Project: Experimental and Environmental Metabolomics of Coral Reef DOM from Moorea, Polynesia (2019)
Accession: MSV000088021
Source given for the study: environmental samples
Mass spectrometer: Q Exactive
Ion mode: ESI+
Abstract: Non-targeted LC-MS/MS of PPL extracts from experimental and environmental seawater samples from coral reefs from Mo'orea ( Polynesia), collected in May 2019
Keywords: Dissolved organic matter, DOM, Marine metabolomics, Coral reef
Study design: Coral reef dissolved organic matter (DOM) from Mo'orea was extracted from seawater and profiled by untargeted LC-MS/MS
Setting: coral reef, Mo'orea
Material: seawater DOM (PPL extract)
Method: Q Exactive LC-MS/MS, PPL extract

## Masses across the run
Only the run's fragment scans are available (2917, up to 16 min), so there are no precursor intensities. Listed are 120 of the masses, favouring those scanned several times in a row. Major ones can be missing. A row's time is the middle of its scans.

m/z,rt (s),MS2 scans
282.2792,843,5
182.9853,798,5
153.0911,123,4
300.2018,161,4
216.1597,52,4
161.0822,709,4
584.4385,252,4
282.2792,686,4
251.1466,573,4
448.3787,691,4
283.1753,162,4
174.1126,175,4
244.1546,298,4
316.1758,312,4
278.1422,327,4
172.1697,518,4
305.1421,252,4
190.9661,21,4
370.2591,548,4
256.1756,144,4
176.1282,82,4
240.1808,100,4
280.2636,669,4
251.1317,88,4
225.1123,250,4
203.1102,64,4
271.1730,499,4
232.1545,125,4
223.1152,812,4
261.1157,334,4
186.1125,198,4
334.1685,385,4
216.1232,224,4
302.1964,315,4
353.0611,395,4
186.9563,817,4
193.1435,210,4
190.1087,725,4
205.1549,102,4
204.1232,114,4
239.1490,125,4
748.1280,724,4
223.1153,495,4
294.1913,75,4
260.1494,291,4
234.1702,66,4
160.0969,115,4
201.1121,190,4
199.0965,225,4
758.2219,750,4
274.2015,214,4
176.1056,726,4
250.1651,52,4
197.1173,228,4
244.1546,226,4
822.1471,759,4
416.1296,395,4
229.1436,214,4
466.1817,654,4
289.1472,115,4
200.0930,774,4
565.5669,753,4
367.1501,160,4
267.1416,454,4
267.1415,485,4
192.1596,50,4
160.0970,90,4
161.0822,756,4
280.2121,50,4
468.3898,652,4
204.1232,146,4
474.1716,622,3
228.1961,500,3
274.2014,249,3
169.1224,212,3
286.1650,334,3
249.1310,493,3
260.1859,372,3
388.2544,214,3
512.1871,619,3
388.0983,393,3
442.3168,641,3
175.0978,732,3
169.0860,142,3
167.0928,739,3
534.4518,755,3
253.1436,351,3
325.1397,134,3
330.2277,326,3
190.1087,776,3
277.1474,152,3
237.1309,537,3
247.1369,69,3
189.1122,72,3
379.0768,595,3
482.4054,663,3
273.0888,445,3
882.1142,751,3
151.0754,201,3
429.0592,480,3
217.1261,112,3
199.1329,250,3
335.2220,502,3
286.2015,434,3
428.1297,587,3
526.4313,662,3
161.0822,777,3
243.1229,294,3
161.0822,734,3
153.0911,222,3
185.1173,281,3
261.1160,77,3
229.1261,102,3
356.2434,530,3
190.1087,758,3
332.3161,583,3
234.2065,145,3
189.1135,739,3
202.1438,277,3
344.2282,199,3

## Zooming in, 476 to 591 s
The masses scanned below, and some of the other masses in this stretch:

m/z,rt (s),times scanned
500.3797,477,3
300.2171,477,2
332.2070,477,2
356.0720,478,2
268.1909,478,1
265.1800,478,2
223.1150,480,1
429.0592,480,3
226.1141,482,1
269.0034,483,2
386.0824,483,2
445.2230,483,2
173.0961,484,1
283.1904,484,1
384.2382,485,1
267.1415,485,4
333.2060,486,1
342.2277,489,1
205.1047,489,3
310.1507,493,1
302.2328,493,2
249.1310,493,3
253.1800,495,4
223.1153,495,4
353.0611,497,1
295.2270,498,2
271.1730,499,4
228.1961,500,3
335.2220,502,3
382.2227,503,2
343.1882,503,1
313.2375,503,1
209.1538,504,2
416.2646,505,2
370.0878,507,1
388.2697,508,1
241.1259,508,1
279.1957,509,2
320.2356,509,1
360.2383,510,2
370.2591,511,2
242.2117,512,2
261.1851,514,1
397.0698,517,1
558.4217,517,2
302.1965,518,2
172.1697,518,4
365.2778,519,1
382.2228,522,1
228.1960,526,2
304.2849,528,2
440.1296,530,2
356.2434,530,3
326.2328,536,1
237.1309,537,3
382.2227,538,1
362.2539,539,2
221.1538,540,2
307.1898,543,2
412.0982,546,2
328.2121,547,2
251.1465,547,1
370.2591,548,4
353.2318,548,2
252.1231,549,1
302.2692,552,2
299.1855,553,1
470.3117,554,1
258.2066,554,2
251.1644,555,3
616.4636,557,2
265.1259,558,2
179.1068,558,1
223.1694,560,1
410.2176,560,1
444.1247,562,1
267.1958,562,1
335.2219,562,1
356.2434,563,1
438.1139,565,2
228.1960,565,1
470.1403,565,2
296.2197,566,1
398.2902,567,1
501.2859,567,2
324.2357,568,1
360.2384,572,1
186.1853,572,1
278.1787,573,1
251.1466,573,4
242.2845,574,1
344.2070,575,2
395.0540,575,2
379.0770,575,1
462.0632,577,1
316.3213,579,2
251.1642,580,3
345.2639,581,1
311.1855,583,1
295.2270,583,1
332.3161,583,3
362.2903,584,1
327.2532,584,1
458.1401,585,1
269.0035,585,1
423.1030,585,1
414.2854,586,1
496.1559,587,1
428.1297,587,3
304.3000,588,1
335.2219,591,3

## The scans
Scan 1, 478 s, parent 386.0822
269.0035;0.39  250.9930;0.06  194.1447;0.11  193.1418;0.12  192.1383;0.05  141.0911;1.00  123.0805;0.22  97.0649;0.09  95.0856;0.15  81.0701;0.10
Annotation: Best ion formula, uncertain: C17H21ClNO5S+.
Assigned peaks: m/z 81.0701 C6H9+ | m/z 95.0856 C7H11+ | m/z 97.0649 C6H9O+ | m/z 141.0911 C8H13O2+ | m/z 192.1383 C12H18NO+ | m/z 250.9930 C12H8ClO2S+ | m/z 269.0035 C12H10ClO3S+

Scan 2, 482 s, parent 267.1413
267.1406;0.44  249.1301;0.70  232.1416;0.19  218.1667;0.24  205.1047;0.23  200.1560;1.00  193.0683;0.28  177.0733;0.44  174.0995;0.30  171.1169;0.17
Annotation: The ion is C15H23O2S+.
Assigned peaks: m/z 171.1169 C13H15+ | m/z 177.0733 C11H13S+ (C4H10O2 lost) | m/z 193.0683 C11H13OS+ (C4H10O lost) | m/z 200.1560 C15H20+• | m/z 205.1047 C13H17S+ (C2H6O2 lost) | m/z 218.1667 C15H22O+• | m/z 249.1301 C15H21OS+ (H2O lost) | m/z 267.1406 C15H23O2S+ (precursor)

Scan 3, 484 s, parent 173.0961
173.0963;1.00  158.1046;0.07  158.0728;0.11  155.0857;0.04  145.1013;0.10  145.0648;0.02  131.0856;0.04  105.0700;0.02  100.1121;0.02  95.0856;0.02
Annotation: The ion is C12H13O+.
Assigned peaks: m/z 105.0700 C8H9+ (C4H4O lost) | m/z 131.0856 C10H11+ (C2H2O lost) | m/z 145.0648 C10H9O+ (C2H4 lost) | m/z 145.1013 C11H13+ (CO lost) | m/z 155.0857 C12H11+ (H2O lost) | m/z 158.0728 C11H10O+• | m/z 173.0963 C12H13O+ (precursor)

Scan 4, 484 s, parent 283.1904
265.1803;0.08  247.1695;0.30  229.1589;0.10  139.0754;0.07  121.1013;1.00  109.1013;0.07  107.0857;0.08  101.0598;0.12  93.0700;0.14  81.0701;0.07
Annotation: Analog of 7-methylidene-10-oxo-4-propan-2-ylundec-5-enoic acid (C=C(C=CC(CCC(=O)O)C(C)C)CCC(C)=O); mass difference +30.0106, +CH2O. Formula C16H26O4, [M+H]+. The formula is firmer than the structure.
Assigned peaks: m/z 81.0701 C6H9+ | m/z 93.0700 C7H9+ | m/z 101.0598 C5H9O2+ | m/z 107.0857 C8H11+ | m/z 109.1013 C8H13+ | m/z 139.0754 C8H11O2+ | m/z 229.1589 C16H21O+ (3 H2O lost) | m/z 247.1695 C16H23O2+ (2 H2O lost) | m/z 265.1803 C16H25O3+ (H2O lost)

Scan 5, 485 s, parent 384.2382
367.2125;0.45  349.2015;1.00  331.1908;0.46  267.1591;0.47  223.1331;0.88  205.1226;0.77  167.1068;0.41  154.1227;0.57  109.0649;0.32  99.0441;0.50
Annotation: The ion is C20H34NO6+.
Assigned peaks: m/z 99.0441 C5H7O2+ | m/z 109.0649 C7H9O+ | m/z 154.1227 C9H16NO+ | m/z 167.1068 C10H15O2+ | m/z 205.1226 C13H17O2+ | m/z 223.1331 C13H19O3+ | m/z 267.1591 C15H23O4+ | m/z 331.1908 C20H27O4+ (2 H2O + NH3 lost) | m/z 349.2015 C20H29O5+ (H2O + NH3 lost) | m/z 367.2125 C20H31O6+ (NH3 lost)

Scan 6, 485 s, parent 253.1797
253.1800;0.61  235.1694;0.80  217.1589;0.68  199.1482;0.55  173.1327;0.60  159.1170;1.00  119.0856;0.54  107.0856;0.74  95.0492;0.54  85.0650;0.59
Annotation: The ion is C15H25O3+.
Assigned peaks: m/z 85.0650 C5H9O+ | m/z 95.0492 C6H7O+ | m/z 107.0856 C8H11+ | m/z 119.0856 C9H11+ | m/z 159.1170 C12H15+ | m/z 173.1327 C13H17+ | m/z 199.1482 C15H19+ (3 H2O lost) | m/z 217.1589 C15H21O+ (2 H2O lost) | m/z 235.1694 C15H23O2+ (H2O lost) | m/z 253.1800 C15H25O3+ (precursor)

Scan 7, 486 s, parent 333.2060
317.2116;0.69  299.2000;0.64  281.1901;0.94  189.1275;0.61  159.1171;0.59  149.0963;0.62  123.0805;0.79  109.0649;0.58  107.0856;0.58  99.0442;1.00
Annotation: The ion is C20H29O4+.
Assigned peaks: m/z 99.0442 C5H7O2+ | m/z 107.0856 C8H11+ | m/z 109.0649 C7H9O+ | m/z 159.1171 C12H15+ | m/z 189.1275 C13H17O+

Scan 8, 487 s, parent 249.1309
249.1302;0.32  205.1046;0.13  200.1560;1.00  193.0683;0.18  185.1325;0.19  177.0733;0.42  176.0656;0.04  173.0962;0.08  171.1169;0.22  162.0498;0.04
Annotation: Best ion formula, uncertain: C15H21OS+.
Assigned peaks: m/z 171.1169 C13H15+ (C2H6OS lost) | m/z 173.0962 C12H13O+ (C3H8S lost) | m/z 177.0733 C11H13S+ (C4H8O lost) | m/z 185.1325 C14H17+ (CH4OS lost) | m/z 193.0683 C11H13OS+ (C4H8 lost) | m/z 200.1560 C15H20+• | m/z 205.1046 C13H17S+ (C2H4O lost) | m/z 249.1302 C15H21OS+ (precursor)

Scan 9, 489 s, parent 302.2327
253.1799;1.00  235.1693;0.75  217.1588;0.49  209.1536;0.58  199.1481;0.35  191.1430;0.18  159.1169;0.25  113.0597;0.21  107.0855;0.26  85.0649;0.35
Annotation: The ion is C16H32NO4+.
Assigned peaks: m/z 85.0649 C5H9O+ | m/z 107.0855 C8H11+ | m/z 113.0597 C6H9O2+ | m/z 159.1169 C12H15+ | m/z 191.1430 C13H19O+ | m/z 199.1481 C15H19+ | m/z 209.1536 C13H21O2+ | m/z 217.1588 C15H21O+ | m/z 235.1693 C15H23O2+ | m/z 253.1799 C15H25O3+

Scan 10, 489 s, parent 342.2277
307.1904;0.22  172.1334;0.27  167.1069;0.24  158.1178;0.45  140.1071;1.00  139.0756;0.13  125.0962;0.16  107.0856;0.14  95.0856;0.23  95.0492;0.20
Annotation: The ion is C18H32NO5+.
Assigned peaks: m/z 95.0492 C6H7O+ | m/z 95.0856 C7H11+ | m/z 107.0856 C8H11+ | m/z 125.0962 C8H13O+ | m/z 139.0756 C8H11O2+ | m/z 140.1071 C8H14NO+ | m/z 158.1178 C8H16NO2+ | m/z 167.1069 C10H15O2+ | m/z 172.1334 C9H18NO2+ | m/z 307.1904 C18H27O4+ (H2O + NH3 lost)

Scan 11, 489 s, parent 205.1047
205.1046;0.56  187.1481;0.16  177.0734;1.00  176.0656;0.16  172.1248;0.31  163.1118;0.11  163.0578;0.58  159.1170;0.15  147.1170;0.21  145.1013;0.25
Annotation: The ion is C13H17S+.
Assigned peaks: m/z 145.1013 C11H13+ (C2H4S lost) | m/z 147.1170 C11H15+ (C2H2S lost) | m/z 159.1170 C12H15+ (CH2S lost) | m/z 163.0578 C10H11S+ (C3H6 lost) | m/z 172.1248 C13H16+• | m/z 176.0656 C11H12S+• | m/z 177.0734 C11H13S+ (C2H4 lost) | m/z 205.1046 C13H17S+ (precursor)

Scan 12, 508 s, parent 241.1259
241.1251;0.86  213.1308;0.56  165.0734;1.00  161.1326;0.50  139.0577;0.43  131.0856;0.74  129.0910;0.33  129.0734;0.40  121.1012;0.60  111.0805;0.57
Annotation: The ion is C13H21O2S+.
Assigned peaks: m/z 111.0805 C7H11O+ | m/z 129.0734 C7H13S+ | m/z 129.0910 C7H13O2+ | m/z 131.0856 C10H11+ | m/z 139.0577 C8H11S+ | m/z 161.1326 C12H17+ (CH4O2S lost) | m/z 165.0734 C10H13S+ (C3H8O2 lost) | m/z 213.1308 C12H21OS+ (CO lost) | m/z 241.1251 C13H21O2S+ (precursor)

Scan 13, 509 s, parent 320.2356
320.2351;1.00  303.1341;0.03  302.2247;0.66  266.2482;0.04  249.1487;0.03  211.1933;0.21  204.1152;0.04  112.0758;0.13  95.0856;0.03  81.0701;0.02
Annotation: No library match. Ranked ion formulas (unconfirmed): C17H35ClNO2+, score 0.09. Neutral losses: H2O to 302.2247. By mass alone: 112.0758 C6H10NO+, 95.0856 C7H11+.

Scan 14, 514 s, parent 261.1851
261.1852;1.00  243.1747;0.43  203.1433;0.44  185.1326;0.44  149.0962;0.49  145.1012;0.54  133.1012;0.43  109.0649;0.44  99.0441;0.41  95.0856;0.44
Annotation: The ion is C17H25O2+.
Assigned peaks: m/z 95.0856 C7H11+ | m/z 99.0441 C5H7O2+ | m/z 109.0649 C7H9O+ | m/z 145.1012 C11H13+ | m/z 185.1326 C14H17+ (C3H8O2 lost) | m/z 203.1433 C14H19O+ (C3H6O lost) | m/z 243.1747 C17H23O+ (H2O lost) | m/z 261.1852 C17H25O2+ (precursor)

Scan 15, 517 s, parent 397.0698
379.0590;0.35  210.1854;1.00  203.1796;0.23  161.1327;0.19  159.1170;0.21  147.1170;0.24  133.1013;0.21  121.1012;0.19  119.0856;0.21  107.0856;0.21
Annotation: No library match. No formula scored well. Neutral losses: H2O to 379.0590. By mass alone: 161.1327 C12H17+, 159.1170 C12H15+, 147.1170 C11H15+, 119.0856 C9H11+, 107.0856 C8H11+.

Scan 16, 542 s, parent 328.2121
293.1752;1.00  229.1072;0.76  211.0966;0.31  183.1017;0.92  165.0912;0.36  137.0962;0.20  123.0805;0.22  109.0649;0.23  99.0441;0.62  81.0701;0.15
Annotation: The ion is C17H30NO5+. A better scan would help confirm this.
Assigned peaks: m/z 81.0701 C6H9+ | m/z 99.0441 C5H7O2+ | m/z 109.0649 C7H9O+ | m/z 137.0962 C9H13O+ | m/z 165.0912 C10H13O2+ | m/z 183.1017 C10H15O3+ | m/z 211.0966 C11H15O4+ | m/z 229.1072 C11H17O5+ (C6H13N lost) | m/z 293.1752 C17H25O4+ (H2O + NH3 lost)

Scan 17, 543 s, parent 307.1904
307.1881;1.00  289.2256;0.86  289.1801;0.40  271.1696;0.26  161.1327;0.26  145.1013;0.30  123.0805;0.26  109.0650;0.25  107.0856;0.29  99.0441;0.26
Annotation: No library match. No formula scored well. Neutral losses: H2O to 289.1801, 2 H2O to 271.1696, C6H10O4 to 161.1327. By mass alone: 161.1327 C12H17+, 145.1013 C11H13+, 109.0650 C7H9O+, 107.0856 C8H11+, 99.0441 C5H7O2+.

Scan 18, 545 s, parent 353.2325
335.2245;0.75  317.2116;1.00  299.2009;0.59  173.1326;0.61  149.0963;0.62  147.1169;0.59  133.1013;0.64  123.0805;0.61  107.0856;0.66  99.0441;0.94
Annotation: Likely formula C20H32O5 ([M+H]+, ion C20H33O5+).
Assigned peaks: m/z 99.0441 C5H7O2+ | m/z 107.0856 C8H11+ | m/z 147.1169 C11H15+ | m/z 173.1326 C13H17+ | m/z 299.2009 C20H27O2+ (3 H2O lost) | m/z 317.2116 C20H29O3+ (2 H2O lost)

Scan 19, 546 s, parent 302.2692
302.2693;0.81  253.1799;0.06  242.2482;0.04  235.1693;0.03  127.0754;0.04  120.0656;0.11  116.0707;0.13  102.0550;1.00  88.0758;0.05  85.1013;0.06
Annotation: Likely CCCCCCCCCCCCCNC(C(=O)O)C(C)O or a close isomer (C17H35NO3, [M+H]+).
Possible structures for C17H35NO3 [M+H]+ (probability): CCCCCCCCCCCCCNC(C(=O)O)C(C)O: 0.22 | something else: 0.78
Assigned peaks: m/z 85.1013 C6H13+ | m/z 88.0758 C4H10NO+ | m/z 102.0550 C4H8NO2+ | m/z 116.0707 C5H10NO2+ | m/z 120.0656 C4H10NO3+ | m/z 127.0754 C7H11O2+ | m/z 242.2482 C15H32NO+ (C2H4O2 lost) | m/z 302.2693 C17H36NO3+ (precursor)

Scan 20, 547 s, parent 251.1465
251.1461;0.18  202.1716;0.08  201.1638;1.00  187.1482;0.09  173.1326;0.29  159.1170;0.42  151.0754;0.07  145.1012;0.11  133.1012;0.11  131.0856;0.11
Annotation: Best ion formula, uncertain: C15H23OS+.
Assigned peaks: m/z 131.0856 C10H11+ | m/z 145.1012 C11H13+ | m/z 159.1170 C12H15+ (C3H8OS lost) | m/z 173.1326 C13H17+ (C2H6OS lost) | m/z 187.1482 C14H19+ (CH4OS lost) | m/z 201.1638 C15H21+ (H2OS lost) | m/z 251.1461 C15H23OS+ (precursor)

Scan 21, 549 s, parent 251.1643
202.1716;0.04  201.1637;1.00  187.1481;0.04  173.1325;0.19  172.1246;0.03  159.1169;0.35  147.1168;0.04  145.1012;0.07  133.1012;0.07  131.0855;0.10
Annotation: The ion is C15H23O3+.

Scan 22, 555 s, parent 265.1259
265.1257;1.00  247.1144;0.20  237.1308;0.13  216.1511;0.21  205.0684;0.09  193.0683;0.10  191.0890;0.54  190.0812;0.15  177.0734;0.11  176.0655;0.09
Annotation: Best ion formula, uncertain: C15H21O2S+.
Assigned peaks: m/z 176.0655 C11H12S+• | m/z 177.0734 C11H13S+ (C4H8O2 lost) | m/z 190.0812 C12H14S+• | m/z 191.0890 C12H15S+ (C3H6O2 lost) | m/z 193.0683 C11H13OS+ (C4H8O lost) | m/z 205.0684 C12H13OS+ (C3H8O lost) | m/z 216.1511 C15H20O+• | m/z 237.1308 C14H21OS+ (CO lost) | m/z 247.1144 C15H19OS+ (H2O lost) | m/z 265.1257 C15H21O2S+ (precursor)

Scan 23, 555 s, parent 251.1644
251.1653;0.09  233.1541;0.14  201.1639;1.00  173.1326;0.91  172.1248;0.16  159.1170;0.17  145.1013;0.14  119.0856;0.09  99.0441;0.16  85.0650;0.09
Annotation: Likely formula C15H22O3 ([M+H]+, ion C15H23O3+).
Assigned peaks: m/z 85.0650 C5H9O+ | m/z 99.0441 C5H7O2+ | m/z 119.0856 C9H11+ | m/z 145.1013 C11H13+ | m/z 159.1170 C12H15+ (C3H8O3 lost) | m/z 172.1248 C13H16+• | m/z 173.1326 C13H17+ (C2H6O3 lost) | m/z 233.1541 C15H21O2+ (H2O lost) | m/z 251.1653 C15H23O3+ (precursor)

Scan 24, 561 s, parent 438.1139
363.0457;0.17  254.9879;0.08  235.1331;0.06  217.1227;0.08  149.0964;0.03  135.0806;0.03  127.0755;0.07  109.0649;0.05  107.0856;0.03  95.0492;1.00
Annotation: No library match. Ranked ion formulas (unconfirmed): C14H26NNaO11P+, score 0.21. By mass alone: 127.0755 C7H11O2+, 109.0649 C7H9O+, 95.0492 C6H7O+.

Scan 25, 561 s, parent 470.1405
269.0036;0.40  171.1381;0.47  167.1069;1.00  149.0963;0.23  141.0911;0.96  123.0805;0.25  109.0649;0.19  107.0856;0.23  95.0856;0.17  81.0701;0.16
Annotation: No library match. Ranked ion formulas (unconfirmed): C19H24N3O11+, score 0.51. The first would be C19H23N3O11 as [M+H]+. Under C19H24N3O11+: fragments: 269.0036 C9H5N2O8+, 171.1381 C10H19O2+, 167.1069 C10H15O2+, 141.0911 C8H13O2+, 109.0649 C7H9O+, 107.0856 C8H11+, 95.0856 C7H11+, 81.0701 C6H9+.

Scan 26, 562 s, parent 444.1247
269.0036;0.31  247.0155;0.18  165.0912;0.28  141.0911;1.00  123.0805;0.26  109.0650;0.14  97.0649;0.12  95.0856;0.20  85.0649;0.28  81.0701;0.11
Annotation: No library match. Ranked ion formulas (unconfirmed): C17H22N3O11+, score 0.73. The first would be C17H21N3O11 as [M+H]+. Under C17H22N3O11+: fragments: 269.0036 C9H5N2O8+, 165.0912 C10H13O2+, 141.0911 C8H13O2+, 109.0650 C7H9O+, 97.0649 C6H9O+, 95.0856 C7H11+, 85.0649 C5H9O+, 81.0701 C6H9+.

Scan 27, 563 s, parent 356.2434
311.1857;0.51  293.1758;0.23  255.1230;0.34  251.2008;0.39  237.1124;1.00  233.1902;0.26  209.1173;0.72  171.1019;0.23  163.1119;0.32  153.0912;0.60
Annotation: Likely formula C19H30O5 ([M+NH4]+, ion C19H34NO5+).
Assigned peaks: m/z 153.0912 C9H13O2+ | m/z 163.1119 C11H15O+ | m/z 171.1019 C9H15O3+ | m/z 209.1173 C12H17O3+ | m/z 233.1902 C16H25O+ | m/z 251.2008 C16H27O2+ | m/z 255.1230 C13H19O5+ | m/z 293.1758 C17H25O4+ | m/z 311.1857 C17H27O5+ (C2H7N lost)

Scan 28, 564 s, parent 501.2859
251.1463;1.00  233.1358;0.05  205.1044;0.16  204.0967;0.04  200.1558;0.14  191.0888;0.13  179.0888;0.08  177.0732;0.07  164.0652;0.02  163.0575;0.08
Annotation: The ion at 251.1463 would be the monomer if this is a proton-bound dimer. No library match. Ranked ion formulas (unconfirmed): C30H45O2S2+, score 0.11.

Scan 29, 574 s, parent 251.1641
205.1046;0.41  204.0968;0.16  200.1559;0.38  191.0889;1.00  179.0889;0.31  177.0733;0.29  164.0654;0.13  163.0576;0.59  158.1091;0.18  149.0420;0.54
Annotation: Best ion formula, uncertain: C15H23O3+. A better scan would help confirm this. Much of the strong signal is not assigned to this ion.

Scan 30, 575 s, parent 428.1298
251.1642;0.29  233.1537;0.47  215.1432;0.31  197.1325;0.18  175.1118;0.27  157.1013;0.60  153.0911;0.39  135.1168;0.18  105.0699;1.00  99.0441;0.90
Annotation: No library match. No formula scored well. By mass alone: 157.1013 C12H13+, 135.1168 C10H15+, 105.0699 C8H9+, 99.0441 C5H7O2+.

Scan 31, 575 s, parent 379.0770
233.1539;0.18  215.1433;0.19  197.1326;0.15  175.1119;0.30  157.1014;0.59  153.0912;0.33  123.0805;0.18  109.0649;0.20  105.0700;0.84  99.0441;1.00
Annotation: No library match. Ranked ion formulas (unconfirmed): C16H20BrN4O2+, score 0.43; C16H15N2O9+, score 0.26; C19H20ClO4S+, score 0.11. By mass alone: 157.1014 C12H13+, 153.0912 C9H13O2+, 109.0649 C7H9O+, 105.0700 C8H9+, 99.0441 C5H7O2+.

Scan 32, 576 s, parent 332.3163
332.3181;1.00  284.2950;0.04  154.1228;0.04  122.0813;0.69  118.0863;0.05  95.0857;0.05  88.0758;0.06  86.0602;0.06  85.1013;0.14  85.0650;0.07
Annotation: Best ion formula, uncertain: C19H42NO3+.
Assigned peaks: m/z 85.0650 C5H9O+ | m/z 85.1013 C6H13+ | m/z 86.0602 C4H8NO+ | m/z 88.0758 C4H10NO+ | m/z 95.0857 C7H11+ | m/z 118.0863 C5H12NO2+ | m/z 122.0813 C4H12NO3+ | m/z 154.1228 C9H16NO+ | m/z 284.2950 C18H38NO+ (CH4O2 lost) | m/z 332.3181 C19H42NO3+ (precursor)

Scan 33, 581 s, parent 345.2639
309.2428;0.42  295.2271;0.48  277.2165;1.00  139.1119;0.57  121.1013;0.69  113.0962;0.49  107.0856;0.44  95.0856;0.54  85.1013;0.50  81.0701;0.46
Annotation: A weak lead: FA 18:1;O3 methyl ester, C19H36O5, [M+H]+.
Assigned peaks: m/z 81.0701 C6H9+ | m/z 85.1013 C6H13+ | m/z 95.0856 C7H11+ | m/z 107.0856 C8H11+ | m/z 113.0962 C7H13O+ | m/z 139.1119 C9H15O+ | m/z 277.2165 C18H29O2+ | m/z 295.2271 C18H31O3+ | m/z 309.2428 C19H33O3+ (2 H2O lost)

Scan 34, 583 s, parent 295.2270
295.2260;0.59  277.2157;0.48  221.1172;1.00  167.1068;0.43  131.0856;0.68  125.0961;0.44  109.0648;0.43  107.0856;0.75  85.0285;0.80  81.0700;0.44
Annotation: The ion is C18H31O3+. A better scan would help confirm this.
Assigned peaks: m/z 81.0700 C6H9+ | m/z 85.0285 C4H5O2+ | m/z 107.0856 C8H11+ | m/z 109.0648 C7H9O+ | m/z 125.0961 C8H13O+ | m/z 131.0856 C10H11+ | m/z 167.1068 C10H15O2+ | m/z 277.2157 C18H29O2+ (H2O lost) | m/z 295.2260 C18H31O3+ (precursor)

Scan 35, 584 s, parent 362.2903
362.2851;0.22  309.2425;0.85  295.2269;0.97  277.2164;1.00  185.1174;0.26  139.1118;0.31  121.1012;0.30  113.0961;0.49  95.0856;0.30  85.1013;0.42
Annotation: Elutes with scan 33, and the two masses fit one molecule, C19H36O5, as [M+H]+ there and [M+NH4]+ here. A weak lead: FA 18:1;O3 methyl ester, C19H36O5, [M+NH4]+.
Assigned peaks: m/z 85.1013 C6H13+ | m/z 95.0856 C7H11+ | m/z 113.0961 C7H13O+ | m/z 139.1118 C9H15O+ | m/z 185.1174 C10H17O3+ | m/z 277.2164 C18H29O2+ | m/z 295.2269 C18H31O3+ | m/z 309.2425 C19H33O3+ (2 H2O + NH3 lost)

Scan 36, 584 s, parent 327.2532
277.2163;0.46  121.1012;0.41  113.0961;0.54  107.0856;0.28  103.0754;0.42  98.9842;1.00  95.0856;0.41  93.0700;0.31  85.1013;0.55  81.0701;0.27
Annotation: Elutes with scan 33, and the two masses fit one molecule, C19H36O5, as [M+H]+ there and [M+H-H2O]+ here. The ion is then C19H35O4+.
Assigned peaks: m/z 81.0701 C6H9+ | m/z 85.1013 C6H13+ | m/z 93.0700 C7H9+ | m/z 95.0856 C7H11+ | m/z 103.0754 C5H11O2+ | m/z 107.0856 C8H11+ | m/z 113.0961 C7H13O+ | m/z 277.2163 C18H29O2+

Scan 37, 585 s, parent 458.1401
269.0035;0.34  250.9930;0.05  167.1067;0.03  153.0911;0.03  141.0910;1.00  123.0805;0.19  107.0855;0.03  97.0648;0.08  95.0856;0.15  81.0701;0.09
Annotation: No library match. Ranked ion formulas (unconfirmed): C18H24N3O11+, score 0.20. By mass alone: 141.0910 C8H13O2+, 97.0648 C6H9O+, 95.0856 C7H11+, 81.0701 C6H9+.

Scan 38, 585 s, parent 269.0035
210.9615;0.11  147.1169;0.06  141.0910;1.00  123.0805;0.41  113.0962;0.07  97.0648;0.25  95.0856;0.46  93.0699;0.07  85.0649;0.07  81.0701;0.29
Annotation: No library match. No formula scored well.

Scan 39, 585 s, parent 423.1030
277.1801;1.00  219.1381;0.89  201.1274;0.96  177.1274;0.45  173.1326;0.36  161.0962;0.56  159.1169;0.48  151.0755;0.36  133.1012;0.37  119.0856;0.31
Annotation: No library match. No formula scored well. By mass alone: 173.1326 C13H17+, 159.1169 C12H15+, 151.0755 C9H11O2+, 119.0856 C9H11+.

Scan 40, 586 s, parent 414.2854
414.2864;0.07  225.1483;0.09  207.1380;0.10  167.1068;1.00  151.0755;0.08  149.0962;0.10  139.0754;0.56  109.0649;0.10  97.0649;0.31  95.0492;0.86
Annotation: Likely formula C22H36O6 ([M+NH4]+, ion C22H40NO6+).
Assigned peaks: m/z 95.0492 C6H7O+ | m/z 97.0649 C6H9O+ | m/z 109.0649 C7H9O+ | m/z 139.0754 C8H11O2+ | m/z 151.0755 C9H11O2+ | m/z 167.1068 C10H15O2+ | m/z 207.1380 C13H19O2+ | m/z 225.1483 C13H21O3+ | m/z 414.2864 C22H40NO6+ (precursor)

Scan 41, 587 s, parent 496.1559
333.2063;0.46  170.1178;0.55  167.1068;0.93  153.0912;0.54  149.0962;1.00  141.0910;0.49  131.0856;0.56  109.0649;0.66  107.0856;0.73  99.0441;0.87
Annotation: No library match. Ranked ion formulas (unconfirmed): C17H32NNaO12P+, score 0.10. By mass alone: 170.1178 C9H16NO2+, 167.1068 C10H15O2+, 153.0912 C9H13O2+, 141.0910 C8H13O2+, 131.0856 C10H11+, 109.0649 C7H9O+, 107.0856 C8H11+, 99.0441 C5H7O2+.

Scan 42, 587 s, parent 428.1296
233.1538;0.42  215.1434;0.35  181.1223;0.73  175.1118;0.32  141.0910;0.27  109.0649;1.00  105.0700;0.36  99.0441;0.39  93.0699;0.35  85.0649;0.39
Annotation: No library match. Ranked ion formulas (unconfirmed): C17H22N3O10+, score 0.39. By mass alone: 141.0910 C8H13O2+, 109.0649 C7H9O+, 105.0700 C8H9+, 99.0441 C5H7O2+, 93.0699 C7H9+, 85.0649 C5H9O+.

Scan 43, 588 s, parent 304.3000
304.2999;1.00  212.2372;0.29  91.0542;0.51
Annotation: Benzododecinium, CCCCCCCCCCCC[N+](C)(C)Cc1ccccc1 or a close isomer (C21H38N, [M]+). Likely class: Benzene and substituted derivatives.
Assigned peaks: m/z 91.0542 C7H7+ | m/z 212.2372 C14H30N+ (C7H8 lost) | m/z 304.2999 C21H38N+ (precursor)

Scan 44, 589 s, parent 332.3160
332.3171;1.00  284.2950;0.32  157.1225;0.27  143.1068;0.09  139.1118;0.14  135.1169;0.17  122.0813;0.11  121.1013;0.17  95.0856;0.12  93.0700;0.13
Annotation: Best ion formula, uncertain: C19H42NO3+. A better scan would help confirm this.
Assigned peaks: m/z 93.0700 C7H9+ | m/z 95.0856 C7H11+ | m/z 122.0813 C4H12NO3+ | m/z 135.1169 C10H15+ | m/z 139.1118 C9H15O+ | m/z 143.1068 C8H15O2+ | m/z 157.1225 C9H17O2+ | m/z 284.2950 C18H38NO+ (CH4O2 lost) | m/z 332.3171 C19H42NO3+ (precursor)

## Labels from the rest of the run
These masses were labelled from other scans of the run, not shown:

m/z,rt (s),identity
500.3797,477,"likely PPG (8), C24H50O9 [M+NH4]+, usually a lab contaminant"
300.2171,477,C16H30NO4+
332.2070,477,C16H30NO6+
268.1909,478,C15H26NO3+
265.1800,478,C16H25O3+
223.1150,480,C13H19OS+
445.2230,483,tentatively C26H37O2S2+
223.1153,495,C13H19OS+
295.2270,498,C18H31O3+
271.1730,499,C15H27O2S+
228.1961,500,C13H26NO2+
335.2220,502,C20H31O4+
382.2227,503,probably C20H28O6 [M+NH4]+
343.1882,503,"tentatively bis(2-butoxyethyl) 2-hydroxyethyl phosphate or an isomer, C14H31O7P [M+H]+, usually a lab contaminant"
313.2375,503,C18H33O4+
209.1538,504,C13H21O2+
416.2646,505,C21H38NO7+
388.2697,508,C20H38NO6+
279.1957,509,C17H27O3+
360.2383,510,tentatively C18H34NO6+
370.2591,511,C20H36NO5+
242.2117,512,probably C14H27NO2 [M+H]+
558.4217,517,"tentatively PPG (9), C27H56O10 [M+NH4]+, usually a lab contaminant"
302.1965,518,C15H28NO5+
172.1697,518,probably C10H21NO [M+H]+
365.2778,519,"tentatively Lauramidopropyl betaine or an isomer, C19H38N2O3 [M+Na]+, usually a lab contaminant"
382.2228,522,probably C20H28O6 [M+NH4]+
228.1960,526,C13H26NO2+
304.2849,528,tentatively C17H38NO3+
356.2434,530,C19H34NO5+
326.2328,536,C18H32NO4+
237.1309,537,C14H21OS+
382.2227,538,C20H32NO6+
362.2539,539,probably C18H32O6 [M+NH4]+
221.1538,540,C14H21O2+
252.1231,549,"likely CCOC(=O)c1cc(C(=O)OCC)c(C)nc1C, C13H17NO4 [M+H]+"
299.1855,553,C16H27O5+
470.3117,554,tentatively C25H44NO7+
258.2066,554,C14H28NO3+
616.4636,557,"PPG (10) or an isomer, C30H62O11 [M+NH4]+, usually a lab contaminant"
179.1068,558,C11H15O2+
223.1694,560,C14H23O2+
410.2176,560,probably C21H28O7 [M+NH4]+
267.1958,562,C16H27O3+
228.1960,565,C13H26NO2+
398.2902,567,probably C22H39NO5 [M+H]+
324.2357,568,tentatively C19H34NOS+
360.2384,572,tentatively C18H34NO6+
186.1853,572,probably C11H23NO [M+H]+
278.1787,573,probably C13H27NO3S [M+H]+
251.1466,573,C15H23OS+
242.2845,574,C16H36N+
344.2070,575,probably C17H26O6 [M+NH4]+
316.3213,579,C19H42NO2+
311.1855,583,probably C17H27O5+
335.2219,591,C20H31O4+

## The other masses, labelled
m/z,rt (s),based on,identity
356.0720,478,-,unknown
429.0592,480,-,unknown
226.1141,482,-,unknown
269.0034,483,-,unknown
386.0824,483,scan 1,tentatively C17H21ClNO5S+
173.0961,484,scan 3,C12H13O+
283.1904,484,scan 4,probably C16H26O4 [M+H]+
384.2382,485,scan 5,C20H34NO6+
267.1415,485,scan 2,C15H23O2S+
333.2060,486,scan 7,C20H29O4+
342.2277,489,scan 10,C18H32NO5+
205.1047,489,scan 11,C13H17S+
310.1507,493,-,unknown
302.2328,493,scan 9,C16H32NO4+
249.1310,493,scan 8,tentatively C15H21OS+
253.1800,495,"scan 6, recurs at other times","C15H25O3+ (perhaps background, or a peak's tail)"
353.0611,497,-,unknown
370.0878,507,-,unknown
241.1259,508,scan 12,C13H21O2S+
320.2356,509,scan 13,unknown
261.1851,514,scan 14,C17H25O2+
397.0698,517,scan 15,unknown
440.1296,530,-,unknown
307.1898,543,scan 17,unknown
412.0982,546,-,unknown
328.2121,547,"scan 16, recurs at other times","probably C17H30NO5+ (perhaps background, or a peak's tail)"
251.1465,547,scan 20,tentatively C15H23OS+
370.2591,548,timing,probably [M+NH4]+ of the molecule that gives 353.2318 (C20H32O5)
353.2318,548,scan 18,probably C20H32O5 [M+H]+
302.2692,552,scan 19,"likely CCCCCCCCCCCCCNC(C(=O)O)C(C)O or an isomer, C17H35NO3 [M+H]+"
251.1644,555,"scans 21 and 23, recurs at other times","probably C15H22O3 [M+H]+ (perhaps background, or a peak's tail)"
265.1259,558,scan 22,tentatively C15H21O2S+
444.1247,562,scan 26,unknown
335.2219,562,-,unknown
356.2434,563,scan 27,probably C19H30O5 [M+NH4]+
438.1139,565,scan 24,unknown
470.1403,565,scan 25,unknown
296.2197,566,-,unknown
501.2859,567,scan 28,unknown
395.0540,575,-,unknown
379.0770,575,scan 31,unknown
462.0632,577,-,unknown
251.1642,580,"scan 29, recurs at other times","tentatively C15H23O3+ (the spectrum may be mixed) (perhaps background, or a peak's tail)"
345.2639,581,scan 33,"tentatively FA 18:1;O3 methyl ester, C19H36O5 [M+H]+"
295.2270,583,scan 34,probably C18H31O3+
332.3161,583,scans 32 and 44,tentatively C19H42NO3+
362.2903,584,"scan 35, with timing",probably [M+NH4]+ of the molecule that gives 345.2639 (tentatively FA 18:1;O3 methyl ester)
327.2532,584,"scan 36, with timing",probably [M+H-H2O]+ of the molecule that gives 345.2639 (tentatively FA 18:1;O3 methyl ester)
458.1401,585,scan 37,unknown
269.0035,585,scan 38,unknown
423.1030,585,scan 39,unknown
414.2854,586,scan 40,probably C22H36O6 [M+NH4]+
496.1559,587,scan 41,unknown
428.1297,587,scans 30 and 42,unknown
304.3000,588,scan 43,"Benzododecinium or an isomer, C21H38N [M]+, usually a lab contaminant"

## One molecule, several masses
- At 548 s, 2 masses probably come from one molecule, C20H32O5: 353.2318 [M+H]+ and 370.2591 [M+NH4]+.
- At 581 s, 3 masses probably come from one molecule, tentatively FA 18:1;O3 methyl ester (C19H36O5): 345.2639 [M+H]+, 362.2903 [M+NH4]+ and 327.2532 [M+H-H2O]+.